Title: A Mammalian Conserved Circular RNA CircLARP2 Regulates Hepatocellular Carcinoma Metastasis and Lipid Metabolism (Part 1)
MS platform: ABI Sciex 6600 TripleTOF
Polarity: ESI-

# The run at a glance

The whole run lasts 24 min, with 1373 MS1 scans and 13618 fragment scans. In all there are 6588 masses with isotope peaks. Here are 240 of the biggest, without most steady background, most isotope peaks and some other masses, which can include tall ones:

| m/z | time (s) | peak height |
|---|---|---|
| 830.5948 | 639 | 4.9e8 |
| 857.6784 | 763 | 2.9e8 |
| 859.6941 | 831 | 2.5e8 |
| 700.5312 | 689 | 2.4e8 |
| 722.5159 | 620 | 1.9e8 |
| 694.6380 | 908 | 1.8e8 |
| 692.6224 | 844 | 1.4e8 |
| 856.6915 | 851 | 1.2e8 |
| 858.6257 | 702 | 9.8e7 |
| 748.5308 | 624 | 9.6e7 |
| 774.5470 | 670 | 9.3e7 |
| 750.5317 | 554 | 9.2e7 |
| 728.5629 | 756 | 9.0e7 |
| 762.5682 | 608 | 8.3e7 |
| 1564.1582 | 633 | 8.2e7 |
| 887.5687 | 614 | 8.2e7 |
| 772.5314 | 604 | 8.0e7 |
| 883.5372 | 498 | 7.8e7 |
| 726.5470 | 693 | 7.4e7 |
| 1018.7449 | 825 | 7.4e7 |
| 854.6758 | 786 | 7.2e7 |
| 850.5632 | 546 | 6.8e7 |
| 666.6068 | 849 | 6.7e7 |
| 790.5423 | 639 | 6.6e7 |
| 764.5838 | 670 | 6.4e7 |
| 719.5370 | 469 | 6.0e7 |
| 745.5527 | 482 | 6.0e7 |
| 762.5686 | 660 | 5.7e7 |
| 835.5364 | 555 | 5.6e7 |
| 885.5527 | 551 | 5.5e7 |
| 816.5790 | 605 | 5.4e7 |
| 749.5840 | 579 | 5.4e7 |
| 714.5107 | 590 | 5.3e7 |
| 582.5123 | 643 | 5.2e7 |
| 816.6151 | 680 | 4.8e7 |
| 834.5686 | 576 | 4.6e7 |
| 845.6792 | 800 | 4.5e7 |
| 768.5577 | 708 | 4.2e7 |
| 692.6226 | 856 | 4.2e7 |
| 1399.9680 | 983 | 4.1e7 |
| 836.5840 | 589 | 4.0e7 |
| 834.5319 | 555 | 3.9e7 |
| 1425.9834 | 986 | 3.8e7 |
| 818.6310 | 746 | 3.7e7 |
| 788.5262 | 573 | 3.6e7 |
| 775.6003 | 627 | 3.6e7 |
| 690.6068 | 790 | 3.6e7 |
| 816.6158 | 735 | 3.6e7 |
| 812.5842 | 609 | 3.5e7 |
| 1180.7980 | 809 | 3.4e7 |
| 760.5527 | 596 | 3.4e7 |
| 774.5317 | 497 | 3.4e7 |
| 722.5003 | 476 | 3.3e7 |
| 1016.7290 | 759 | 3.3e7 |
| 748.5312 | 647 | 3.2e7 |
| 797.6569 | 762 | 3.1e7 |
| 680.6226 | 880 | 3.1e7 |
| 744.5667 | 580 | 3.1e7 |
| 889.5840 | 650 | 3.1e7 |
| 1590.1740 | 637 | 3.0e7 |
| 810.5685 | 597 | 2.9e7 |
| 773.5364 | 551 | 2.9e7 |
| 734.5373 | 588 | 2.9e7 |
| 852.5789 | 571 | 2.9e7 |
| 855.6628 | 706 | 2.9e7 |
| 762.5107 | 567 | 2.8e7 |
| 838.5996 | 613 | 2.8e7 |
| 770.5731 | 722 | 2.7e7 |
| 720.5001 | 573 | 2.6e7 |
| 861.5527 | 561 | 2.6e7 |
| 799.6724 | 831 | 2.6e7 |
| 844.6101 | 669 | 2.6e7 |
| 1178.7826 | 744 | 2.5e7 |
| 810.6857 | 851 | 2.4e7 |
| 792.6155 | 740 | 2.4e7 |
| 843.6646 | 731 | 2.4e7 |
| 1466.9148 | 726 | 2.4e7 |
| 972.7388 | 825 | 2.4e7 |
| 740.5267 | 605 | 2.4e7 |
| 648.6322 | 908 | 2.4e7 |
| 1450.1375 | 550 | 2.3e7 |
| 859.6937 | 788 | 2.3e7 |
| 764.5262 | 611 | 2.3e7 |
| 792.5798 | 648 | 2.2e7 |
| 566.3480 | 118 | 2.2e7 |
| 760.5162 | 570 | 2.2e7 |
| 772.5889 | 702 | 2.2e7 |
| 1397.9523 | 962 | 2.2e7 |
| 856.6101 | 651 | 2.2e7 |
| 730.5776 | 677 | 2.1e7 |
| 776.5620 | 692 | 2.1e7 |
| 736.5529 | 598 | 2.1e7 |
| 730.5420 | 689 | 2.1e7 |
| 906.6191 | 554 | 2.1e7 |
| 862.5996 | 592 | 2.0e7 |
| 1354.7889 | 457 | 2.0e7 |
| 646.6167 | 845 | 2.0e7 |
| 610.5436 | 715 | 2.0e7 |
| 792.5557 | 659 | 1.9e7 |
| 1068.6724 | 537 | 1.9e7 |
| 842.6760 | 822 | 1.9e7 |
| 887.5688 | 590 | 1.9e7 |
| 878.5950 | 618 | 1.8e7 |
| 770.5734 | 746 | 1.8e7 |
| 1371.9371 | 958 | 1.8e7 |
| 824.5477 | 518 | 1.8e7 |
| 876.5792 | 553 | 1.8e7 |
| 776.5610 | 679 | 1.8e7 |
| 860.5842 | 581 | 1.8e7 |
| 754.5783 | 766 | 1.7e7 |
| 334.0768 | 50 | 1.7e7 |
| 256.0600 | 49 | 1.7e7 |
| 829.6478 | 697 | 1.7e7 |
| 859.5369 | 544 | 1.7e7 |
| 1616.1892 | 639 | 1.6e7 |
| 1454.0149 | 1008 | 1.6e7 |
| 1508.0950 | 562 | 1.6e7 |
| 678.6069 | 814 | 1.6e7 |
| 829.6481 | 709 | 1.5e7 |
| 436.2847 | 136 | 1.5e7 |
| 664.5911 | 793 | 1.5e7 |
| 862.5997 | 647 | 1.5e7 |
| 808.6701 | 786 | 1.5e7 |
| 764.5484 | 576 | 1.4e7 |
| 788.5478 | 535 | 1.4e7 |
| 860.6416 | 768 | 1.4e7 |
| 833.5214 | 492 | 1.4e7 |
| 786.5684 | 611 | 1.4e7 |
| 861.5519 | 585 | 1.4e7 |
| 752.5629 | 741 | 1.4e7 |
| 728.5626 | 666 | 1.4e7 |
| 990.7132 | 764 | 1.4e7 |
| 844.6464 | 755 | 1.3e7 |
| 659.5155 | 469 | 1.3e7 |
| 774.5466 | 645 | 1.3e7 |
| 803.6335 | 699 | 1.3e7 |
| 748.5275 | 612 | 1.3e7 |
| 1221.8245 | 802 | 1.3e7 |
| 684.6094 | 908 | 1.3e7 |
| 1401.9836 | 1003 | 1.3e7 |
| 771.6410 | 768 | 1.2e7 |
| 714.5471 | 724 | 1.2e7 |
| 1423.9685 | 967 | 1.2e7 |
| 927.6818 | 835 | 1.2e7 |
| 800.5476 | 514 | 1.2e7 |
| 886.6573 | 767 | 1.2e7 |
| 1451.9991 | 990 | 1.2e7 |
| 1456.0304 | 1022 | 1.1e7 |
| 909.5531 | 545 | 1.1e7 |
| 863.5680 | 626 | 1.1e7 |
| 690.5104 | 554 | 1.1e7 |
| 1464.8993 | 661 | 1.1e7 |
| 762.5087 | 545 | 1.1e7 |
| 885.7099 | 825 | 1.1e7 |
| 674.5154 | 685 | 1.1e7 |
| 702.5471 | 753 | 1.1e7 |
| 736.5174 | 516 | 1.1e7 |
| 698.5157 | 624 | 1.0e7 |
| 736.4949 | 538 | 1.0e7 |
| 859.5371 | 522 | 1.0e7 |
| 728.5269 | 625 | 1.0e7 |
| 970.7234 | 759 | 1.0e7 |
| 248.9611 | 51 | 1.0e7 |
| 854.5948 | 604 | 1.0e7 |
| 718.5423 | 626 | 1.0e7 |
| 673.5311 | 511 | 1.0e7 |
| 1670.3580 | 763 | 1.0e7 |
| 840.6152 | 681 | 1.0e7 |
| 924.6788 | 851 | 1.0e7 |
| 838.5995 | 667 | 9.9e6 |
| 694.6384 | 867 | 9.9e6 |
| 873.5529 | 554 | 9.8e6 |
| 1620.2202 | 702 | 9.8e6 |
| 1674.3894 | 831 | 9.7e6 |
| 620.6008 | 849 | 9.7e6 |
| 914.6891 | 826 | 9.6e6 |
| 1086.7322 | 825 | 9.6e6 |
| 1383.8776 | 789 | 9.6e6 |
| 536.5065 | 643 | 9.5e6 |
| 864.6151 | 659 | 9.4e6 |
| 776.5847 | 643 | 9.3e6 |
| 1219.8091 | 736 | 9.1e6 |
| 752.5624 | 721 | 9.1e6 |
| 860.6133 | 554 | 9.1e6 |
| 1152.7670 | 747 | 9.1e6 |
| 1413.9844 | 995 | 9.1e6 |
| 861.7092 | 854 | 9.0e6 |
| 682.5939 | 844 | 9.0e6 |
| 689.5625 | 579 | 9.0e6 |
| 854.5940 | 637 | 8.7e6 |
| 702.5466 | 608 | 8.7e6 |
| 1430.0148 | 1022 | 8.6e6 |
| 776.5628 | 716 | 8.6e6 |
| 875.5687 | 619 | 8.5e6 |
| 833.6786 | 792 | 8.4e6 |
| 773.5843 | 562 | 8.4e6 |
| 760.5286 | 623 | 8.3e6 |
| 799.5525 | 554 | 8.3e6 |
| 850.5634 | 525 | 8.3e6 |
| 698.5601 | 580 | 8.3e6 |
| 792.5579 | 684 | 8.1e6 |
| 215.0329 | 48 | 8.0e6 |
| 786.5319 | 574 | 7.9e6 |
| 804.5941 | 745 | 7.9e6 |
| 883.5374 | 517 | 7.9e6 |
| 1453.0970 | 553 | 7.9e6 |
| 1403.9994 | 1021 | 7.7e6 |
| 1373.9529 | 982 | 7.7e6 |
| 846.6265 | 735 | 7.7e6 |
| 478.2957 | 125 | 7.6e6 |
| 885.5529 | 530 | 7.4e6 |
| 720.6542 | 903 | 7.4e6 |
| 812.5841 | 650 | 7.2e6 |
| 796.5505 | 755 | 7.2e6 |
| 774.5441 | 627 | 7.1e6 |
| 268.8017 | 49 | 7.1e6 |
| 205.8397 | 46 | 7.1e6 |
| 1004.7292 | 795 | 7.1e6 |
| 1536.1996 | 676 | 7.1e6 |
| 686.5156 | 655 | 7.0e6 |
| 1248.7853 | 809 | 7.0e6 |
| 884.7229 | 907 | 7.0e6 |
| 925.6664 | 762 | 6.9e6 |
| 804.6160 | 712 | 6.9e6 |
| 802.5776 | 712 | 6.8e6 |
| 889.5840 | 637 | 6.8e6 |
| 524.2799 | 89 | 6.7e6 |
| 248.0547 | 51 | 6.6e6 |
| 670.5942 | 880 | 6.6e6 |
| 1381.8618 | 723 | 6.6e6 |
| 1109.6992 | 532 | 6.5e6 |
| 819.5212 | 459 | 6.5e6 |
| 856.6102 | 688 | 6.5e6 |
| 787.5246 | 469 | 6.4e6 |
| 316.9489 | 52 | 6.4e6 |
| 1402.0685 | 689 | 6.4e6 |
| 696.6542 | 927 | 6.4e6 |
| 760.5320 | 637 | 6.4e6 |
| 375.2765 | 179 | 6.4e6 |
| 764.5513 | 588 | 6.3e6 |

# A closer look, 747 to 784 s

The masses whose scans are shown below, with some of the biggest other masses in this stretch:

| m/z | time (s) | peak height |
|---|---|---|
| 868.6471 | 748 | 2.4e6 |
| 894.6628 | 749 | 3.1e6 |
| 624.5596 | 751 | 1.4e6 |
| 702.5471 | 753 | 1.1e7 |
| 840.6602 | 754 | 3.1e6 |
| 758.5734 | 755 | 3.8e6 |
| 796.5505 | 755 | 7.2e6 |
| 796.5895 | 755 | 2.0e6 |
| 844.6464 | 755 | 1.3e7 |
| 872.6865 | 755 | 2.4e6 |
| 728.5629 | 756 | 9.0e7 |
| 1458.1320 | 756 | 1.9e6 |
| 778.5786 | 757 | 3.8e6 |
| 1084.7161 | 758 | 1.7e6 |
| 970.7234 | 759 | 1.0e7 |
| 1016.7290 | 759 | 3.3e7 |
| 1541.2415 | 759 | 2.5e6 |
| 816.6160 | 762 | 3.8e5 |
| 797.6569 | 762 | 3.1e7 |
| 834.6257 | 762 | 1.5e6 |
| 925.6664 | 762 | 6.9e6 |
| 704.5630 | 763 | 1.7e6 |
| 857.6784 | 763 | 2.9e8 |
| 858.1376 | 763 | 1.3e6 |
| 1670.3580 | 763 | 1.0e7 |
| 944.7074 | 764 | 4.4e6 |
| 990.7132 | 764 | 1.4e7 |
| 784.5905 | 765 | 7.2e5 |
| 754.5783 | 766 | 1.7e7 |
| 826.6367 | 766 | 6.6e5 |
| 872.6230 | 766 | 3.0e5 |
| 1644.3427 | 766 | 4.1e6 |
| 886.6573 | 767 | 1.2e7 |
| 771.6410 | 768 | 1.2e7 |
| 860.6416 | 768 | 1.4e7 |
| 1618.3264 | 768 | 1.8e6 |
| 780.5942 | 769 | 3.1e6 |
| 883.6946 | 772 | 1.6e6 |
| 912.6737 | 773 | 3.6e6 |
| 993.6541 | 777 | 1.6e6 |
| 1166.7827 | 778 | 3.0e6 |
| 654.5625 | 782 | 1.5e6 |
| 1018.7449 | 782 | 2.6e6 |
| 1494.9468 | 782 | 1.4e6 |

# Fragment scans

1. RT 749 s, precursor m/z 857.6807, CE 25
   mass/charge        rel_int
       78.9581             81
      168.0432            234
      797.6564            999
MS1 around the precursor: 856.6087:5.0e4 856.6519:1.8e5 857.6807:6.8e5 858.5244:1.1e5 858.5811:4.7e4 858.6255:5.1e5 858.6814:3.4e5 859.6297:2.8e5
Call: Level 3: SM 42:2;O2 | C47H93N2O6P | [M+HCOO]-.
Fragment ions: 168.0432 C4H11NO4P-; 797.6564 C46H90N2O6P- loss of C2H4O2

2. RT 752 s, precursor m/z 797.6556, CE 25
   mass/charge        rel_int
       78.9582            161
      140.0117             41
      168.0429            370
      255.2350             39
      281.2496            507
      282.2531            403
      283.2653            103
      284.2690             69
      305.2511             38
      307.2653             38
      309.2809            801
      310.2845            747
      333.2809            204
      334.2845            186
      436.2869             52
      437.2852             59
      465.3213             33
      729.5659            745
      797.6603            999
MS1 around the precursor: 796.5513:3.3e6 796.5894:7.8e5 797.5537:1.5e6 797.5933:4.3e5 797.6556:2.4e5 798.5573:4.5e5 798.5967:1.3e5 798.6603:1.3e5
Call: Elutes with scan 1, whose fragments include this mass, so it may be a piece broken off in the ion source. Going by this scan only: A weak lead: SM 41:2;O2, C46H91N2O6P, [M-H]-. The spectrum may be mixed.

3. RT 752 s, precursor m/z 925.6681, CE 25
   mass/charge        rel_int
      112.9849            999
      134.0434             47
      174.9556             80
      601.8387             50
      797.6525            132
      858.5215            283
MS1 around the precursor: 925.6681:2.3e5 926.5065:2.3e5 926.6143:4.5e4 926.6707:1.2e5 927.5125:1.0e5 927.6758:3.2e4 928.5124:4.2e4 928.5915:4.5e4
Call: Comes out with scan 1, and the two masses fit one molecule, C47H93N2O6P, as [M+HCOO]- there and [M+HCOO+HCOONa]- here. That would make the ion C49H95N2NaO10P-.

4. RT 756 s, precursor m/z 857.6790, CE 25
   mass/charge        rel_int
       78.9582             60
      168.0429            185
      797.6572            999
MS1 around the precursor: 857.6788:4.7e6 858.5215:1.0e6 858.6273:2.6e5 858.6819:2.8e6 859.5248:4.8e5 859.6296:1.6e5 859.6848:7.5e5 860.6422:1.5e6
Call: [M+HCOO]- of SM 42:2;O2, C47H93N2O6P. (p = 1.00).
Fragment ions: 168.0429 C4H11NO4P-; 797.6572 C46H90N2O6P- loss of C2H4O2

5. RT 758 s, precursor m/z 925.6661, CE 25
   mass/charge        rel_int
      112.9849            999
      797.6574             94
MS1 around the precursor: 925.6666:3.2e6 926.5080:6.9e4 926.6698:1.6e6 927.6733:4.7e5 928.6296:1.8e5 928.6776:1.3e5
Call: Comes out with scan 1, and the two masses fit one molecule, C47H93N2O6P, as [M+HCOO]- there and [M+HCOO+HCOONa]- here. That would make the ion C49H95N2NaO10P-.

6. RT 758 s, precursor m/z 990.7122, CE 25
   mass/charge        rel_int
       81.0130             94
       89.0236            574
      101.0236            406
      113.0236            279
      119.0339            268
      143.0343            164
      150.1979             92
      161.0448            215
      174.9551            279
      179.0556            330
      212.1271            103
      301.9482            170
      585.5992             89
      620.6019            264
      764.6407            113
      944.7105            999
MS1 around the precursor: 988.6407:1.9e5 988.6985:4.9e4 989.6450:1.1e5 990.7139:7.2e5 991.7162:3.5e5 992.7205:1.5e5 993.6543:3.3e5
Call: Best ion formula, uncertain: C53H100NO15-. This ion alone may not settle the call.

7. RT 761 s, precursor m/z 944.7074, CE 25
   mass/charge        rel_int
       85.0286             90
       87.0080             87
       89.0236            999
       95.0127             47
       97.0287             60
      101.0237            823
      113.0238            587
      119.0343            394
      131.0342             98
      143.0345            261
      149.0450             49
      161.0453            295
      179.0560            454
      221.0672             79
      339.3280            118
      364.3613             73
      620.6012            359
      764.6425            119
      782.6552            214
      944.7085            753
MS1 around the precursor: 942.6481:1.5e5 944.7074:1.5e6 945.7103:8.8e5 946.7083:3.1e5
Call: Best ion formula, uncertain: C52H98NO13-. (p = 0.80).
Fragment ions: 113.0238 C5H5O3-; 143.0345 C6H7O4-; 149.0450 C5H9O5-; 161.0453 C6H9O5-; 179.0560 C6H11O6-; 221.0672 C8H13O7-; 339.3280 C22H43O2-; 620.6012 C40H78NO3-; 764.6425 C46H86NO7-; 782.6552 C46H88NO8-; 944.7085 C52H98NO13- precursor

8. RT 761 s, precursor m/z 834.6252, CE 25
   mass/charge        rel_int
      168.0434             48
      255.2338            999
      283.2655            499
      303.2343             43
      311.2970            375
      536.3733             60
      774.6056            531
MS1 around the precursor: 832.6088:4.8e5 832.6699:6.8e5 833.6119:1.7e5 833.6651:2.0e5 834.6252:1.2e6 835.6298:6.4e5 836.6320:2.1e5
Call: Fragments are those of a phosphatidylcholine. Mass fits PC 36:0, C44H88NO8P, as [M+HCOO]-.
Fragment ions: 168.0434 C4H11NO4P-; 255.2338 C16H31O2-; 283.2655 C18H35O2-; 303.2343 C20H31O2-; 311.2970 C20H39O2-; 536.3733 C27H55NO7P-; 774.6056 C43H85NO8P- loss of C2H4O2

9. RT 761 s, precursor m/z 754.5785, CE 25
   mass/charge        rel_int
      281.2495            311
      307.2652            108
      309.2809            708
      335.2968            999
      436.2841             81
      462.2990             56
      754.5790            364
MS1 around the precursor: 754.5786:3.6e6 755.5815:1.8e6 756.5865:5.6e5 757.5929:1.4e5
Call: Ion formula C43H81NO7P-; adduct and structure open. (p = 0.99).
Fragment ions: 281.2495 C18H33O2-; 307.2652 C20H35O2-; 309.2809 C20H37O2-; 335.2968 C22H39O2-; 436.2841 C21H43NO6P-; 754.5790 C43H81NO7P- precursor

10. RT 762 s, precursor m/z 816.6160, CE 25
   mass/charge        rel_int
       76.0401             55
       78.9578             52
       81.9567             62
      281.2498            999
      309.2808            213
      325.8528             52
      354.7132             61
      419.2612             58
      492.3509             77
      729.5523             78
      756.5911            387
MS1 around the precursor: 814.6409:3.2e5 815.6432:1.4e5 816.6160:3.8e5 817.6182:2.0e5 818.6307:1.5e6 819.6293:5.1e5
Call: Likely formula C44H86NO7P ([M+HCOO]-, ion C45H87NO9P-). (p = 0.96).
Fragment ions: 76.0401 C2H6NO2-; 281.2498 C18H33O2-; 309.2808 C20H37O2-; 419.2612 C28H35O3-

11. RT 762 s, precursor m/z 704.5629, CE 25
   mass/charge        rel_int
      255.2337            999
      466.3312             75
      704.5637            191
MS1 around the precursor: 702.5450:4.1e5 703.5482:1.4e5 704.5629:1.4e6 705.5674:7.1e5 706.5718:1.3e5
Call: Ion formula C39H79NO7P-; adduct and structure open. (p = 0.98).
Fragment ions: 255.2337 C16H31O2-; 466.3312 C23H49NO6P-; 704.5637 C39H79NO7P- precursor

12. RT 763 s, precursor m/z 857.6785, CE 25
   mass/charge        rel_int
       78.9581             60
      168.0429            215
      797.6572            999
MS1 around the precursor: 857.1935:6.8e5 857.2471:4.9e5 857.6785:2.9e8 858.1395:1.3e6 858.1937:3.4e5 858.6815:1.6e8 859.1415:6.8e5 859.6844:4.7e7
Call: [M+HCOO]- of SM 42:2;O2, C47H93N2O6P. (p = 1.00).
Fragment ions: 168.0429 C4H11NO4P-; 797.6572 C46H90N2O6P- loss of C2H4O2

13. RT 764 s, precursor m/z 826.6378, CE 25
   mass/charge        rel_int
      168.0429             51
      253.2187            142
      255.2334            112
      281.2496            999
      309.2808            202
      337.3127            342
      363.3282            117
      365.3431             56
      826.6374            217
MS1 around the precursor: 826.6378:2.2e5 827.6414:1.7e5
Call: Best ion formula, uncertain: C47H89NO8P-. (p = 0.85).
Fragment ions: 168.0429 C4H11NO4P-; 253.2187 C16H29O2-; 255.2334 C16H31O2-; 281.2496 C18H33O2-; 309.2808 C20H37O2-; 337.3127 C22H41O2-; 363.3282 C24H43O2-; 365.3431 C24H45O2-; 826.6374 C47H89NO8P- precursor

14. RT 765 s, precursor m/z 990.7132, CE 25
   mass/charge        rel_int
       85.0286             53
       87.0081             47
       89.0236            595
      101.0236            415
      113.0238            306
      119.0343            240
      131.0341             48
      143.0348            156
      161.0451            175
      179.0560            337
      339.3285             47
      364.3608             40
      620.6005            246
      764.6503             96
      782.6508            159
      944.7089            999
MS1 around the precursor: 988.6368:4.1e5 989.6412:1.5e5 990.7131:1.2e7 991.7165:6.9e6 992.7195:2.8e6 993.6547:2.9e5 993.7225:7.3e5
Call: Ion formula C53H100NO15-; adduct and structure open. (p = 0.97).
Fragment ions: 87.0081 C3H3O3-; 113.0238 C5H5O3-; 143.0348 C6H7O4-; 161.0451 C6H9O5-; 179.0560 C6H11O6-; 339.3285 C22H43O2-; 620.6005 C40H78NO3-; 944.7089 C52H98NO13- loss of CH2O2

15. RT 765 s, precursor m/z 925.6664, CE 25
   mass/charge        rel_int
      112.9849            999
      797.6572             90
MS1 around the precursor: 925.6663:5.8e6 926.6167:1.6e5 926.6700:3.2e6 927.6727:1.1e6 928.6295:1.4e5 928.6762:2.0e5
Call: This mass peaks at the same time as that of scan 1, and the two masses fit one molecule, C47H93N2O6P, as [M+HCOO]- there and [M+HCOO+HCOONa]- here. So this ion is probably C49H95N2NaO10P-.

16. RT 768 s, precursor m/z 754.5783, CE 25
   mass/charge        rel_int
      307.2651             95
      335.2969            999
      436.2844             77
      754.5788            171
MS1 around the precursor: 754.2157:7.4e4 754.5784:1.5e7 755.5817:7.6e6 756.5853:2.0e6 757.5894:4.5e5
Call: Ion formula C43H81NO7P-; adduct and structure open. (p = 0.98).
Fragment ions: 307.2651 C20H35O2-; 335.2969 C22H39O2-; 436.2844 C21H43NO6P-; 754.5788 C43H81NO7P- precursor

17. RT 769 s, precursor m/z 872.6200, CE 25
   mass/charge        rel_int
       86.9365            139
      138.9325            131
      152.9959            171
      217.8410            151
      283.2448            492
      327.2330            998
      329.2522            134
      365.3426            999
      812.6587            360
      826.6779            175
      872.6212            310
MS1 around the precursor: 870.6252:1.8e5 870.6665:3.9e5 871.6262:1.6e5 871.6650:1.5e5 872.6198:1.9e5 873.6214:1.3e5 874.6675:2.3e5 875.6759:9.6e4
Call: Likely formula C51H88NO8P ([M-H]-, ion C51H87NO8P-). (p = 0.93).
Fragment ions: 152.9959 C3H6O5P-; 283.2448 C21H31-; 327.2330 C22H31O2-; 365.3426 C24H45O2-; 872.6212 C51H87NO8P- precursor

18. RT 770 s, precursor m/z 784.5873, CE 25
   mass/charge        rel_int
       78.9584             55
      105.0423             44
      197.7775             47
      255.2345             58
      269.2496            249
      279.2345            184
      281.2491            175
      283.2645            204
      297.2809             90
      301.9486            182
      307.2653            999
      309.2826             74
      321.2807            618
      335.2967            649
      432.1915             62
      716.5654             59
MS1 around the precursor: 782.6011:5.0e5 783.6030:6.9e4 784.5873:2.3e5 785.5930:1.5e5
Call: Best ion formula, uncertain: C44H83NO8P-.
Fragment ions: 78.9584 O3P-; 255.2345 C16H31O2-; 269.2496 C17H33O2-; 279.2345 C18H31O2-; 281.2491 C18H33O2-; 283.2645 C18H35O2-; 297.2809 C19H37O2-; 307.2653 C20H35O2-; 321.2807 C21H37O2-; 335.2967 C22H39O2-

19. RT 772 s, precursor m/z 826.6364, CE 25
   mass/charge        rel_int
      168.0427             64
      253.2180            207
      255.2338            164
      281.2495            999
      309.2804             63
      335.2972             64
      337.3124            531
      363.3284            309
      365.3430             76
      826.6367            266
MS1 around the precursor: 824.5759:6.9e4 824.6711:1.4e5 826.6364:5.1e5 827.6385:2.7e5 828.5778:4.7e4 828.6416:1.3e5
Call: Ion formula C47H89NO8P-; adduct and structure open. (p = 1.00).
Fragment ions: 168.0427 C4H11NO4P-; 253.2180 C16H29O2-; 255.2338 C16H31O2-; 281.2495 C18H33O2-; 309.2804 C20H37O2-; 335.2972 C22H39O2-; 337.3124 C22H41O2-; 363.3284 C24H43O2-; 365.3430 C24H45O2-; 826.6367 C47H89NO8P- precursor

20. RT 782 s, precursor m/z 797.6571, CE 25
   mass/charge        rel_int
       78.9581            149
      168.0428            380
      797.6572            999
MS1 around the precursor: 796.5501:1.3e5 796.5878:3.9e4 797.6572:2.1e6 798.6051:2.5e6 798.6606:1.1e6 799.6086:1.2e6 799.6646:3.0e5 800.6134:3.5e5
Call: This mass peaks at the same time as that of scan 1, whose fragments include this mass, so it may be a piece formed before the scan. Without that clue: Probably SM 41:2;O2, C46H91N2O6P, as [M-H]-. (p = 0.88).
Fragment ions: 168.0428 C4H11NO4P-; 797.6572 C46H90N2O6P- precursor

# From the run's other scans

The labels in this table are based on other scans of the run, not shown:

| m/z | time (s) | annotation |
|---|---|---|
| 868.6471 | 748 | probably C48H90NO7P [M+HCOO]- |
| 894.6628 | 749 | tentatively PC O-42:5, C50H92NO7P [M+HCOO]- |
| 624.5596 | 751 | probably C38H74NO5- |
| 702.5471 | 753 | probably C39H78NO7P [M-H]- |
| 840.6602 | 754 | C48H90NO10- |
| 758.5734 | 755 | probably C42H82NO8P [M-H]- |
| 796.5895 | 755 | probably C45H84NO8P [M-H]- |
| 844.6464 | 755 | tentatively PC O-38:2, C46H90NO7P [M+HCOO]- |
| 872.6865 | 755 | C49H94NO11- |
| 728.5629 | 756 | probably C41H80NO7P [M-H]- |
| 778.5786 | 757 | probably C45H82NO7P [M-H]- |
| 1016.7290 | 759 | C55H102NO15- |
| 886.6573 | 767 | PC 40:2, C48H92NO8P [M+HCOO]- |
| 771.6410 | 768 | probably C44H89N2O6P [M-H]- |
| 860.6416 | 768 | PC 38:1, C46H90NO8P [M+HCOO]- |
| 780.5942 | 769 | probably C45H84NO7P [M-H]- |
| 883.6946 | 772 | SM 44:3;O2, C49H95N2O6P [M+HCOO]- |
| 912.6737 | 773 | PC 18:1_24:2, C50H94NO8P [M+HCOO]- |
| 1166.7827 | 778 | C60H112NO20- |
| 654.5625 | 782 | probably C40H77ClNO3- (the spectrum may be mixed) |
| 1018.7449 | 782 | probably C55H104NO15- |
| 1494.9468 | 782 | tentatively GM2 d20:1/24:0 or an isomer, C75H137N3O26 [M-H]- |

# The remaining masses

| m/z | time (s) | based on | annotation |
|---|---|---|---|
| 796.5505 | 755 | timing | probably [M-H+HCOONa]- of the molecule that gives 728.5629 (C41H80NO7P) |
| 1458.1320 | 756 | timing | probably [2M-H]- of the molecule that gives 728.5629 (C41H80NO7P) |
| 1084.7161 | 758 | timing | probably [M+HCOO+HCOONa]- of the molecule that gives 1016.7290 (C54H101NO13) |
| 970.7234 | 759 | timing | probably [M-H]- of the molecule that gives 1016.7290 (C54H101NO13) |
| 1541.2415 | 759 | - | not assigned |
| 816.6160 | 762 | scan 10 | probably C44H86NO7P [M+HCOO]- |
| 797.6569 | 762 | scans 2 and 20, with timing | likely SM 41:2;O2, C46H91N2O6P [M-H]-, though it may just be an in-source fragment of the molecule that gives 857.6784 (SM 42:2;O2) |
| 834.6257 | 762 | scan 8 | PC 36:0, C44H88NO8P [M+HCOO]- |
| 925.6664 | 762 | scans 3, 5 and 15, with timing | probably [M+HCOO+HCOONa]- of the molecule that gives 857.6784 (SM 42:2;O2) |
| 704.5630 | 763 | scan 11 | C39H79NO7P- |
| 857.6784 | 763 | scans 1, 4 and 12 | SM 42:2;O2, C47H93N2O6P [M+HCOO]- |
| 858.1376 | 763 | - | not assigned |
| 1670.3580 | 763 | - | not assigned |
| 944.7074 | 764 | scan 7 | tentatively C52H98NO13- |
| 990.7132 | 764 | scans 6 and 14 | tentatively C53H100NO15- |
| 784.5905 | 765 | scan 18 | tentatively C44H83NO8P- |
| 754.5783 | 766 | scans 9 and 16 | C43H81NO7P- |
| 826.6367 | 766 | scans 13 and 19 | tentatively C47H89NO8P- |
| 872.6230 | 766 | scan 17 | probably C51H88NO8P [M-H]- |
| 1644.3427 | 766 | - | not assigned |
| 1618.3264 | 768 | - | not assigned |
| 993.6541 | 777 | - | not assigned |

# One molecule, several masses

- At 756 s, 3 masses probably come from one molecule, C41H80NO7P: 728.5629 [M-H]-, 796.5505 [M-H+HCOONa]- and 1458.1320 [2M-H]-.
- At 759 s, 3 masses probably come from one molecule, C54H101NO13: 1016.7290 [M+HCOO]-, 970.7234 [M-H]- and 1084.7161 [M+HCOO+HCOONa]-.
- At 763 s, 2 masses probably come from one molecule, SM 42:2;O2 (C47H93N2O6P): 857.6784 [M+HCOO]- and 925.6664 [M+HCOO+HCOONa]-.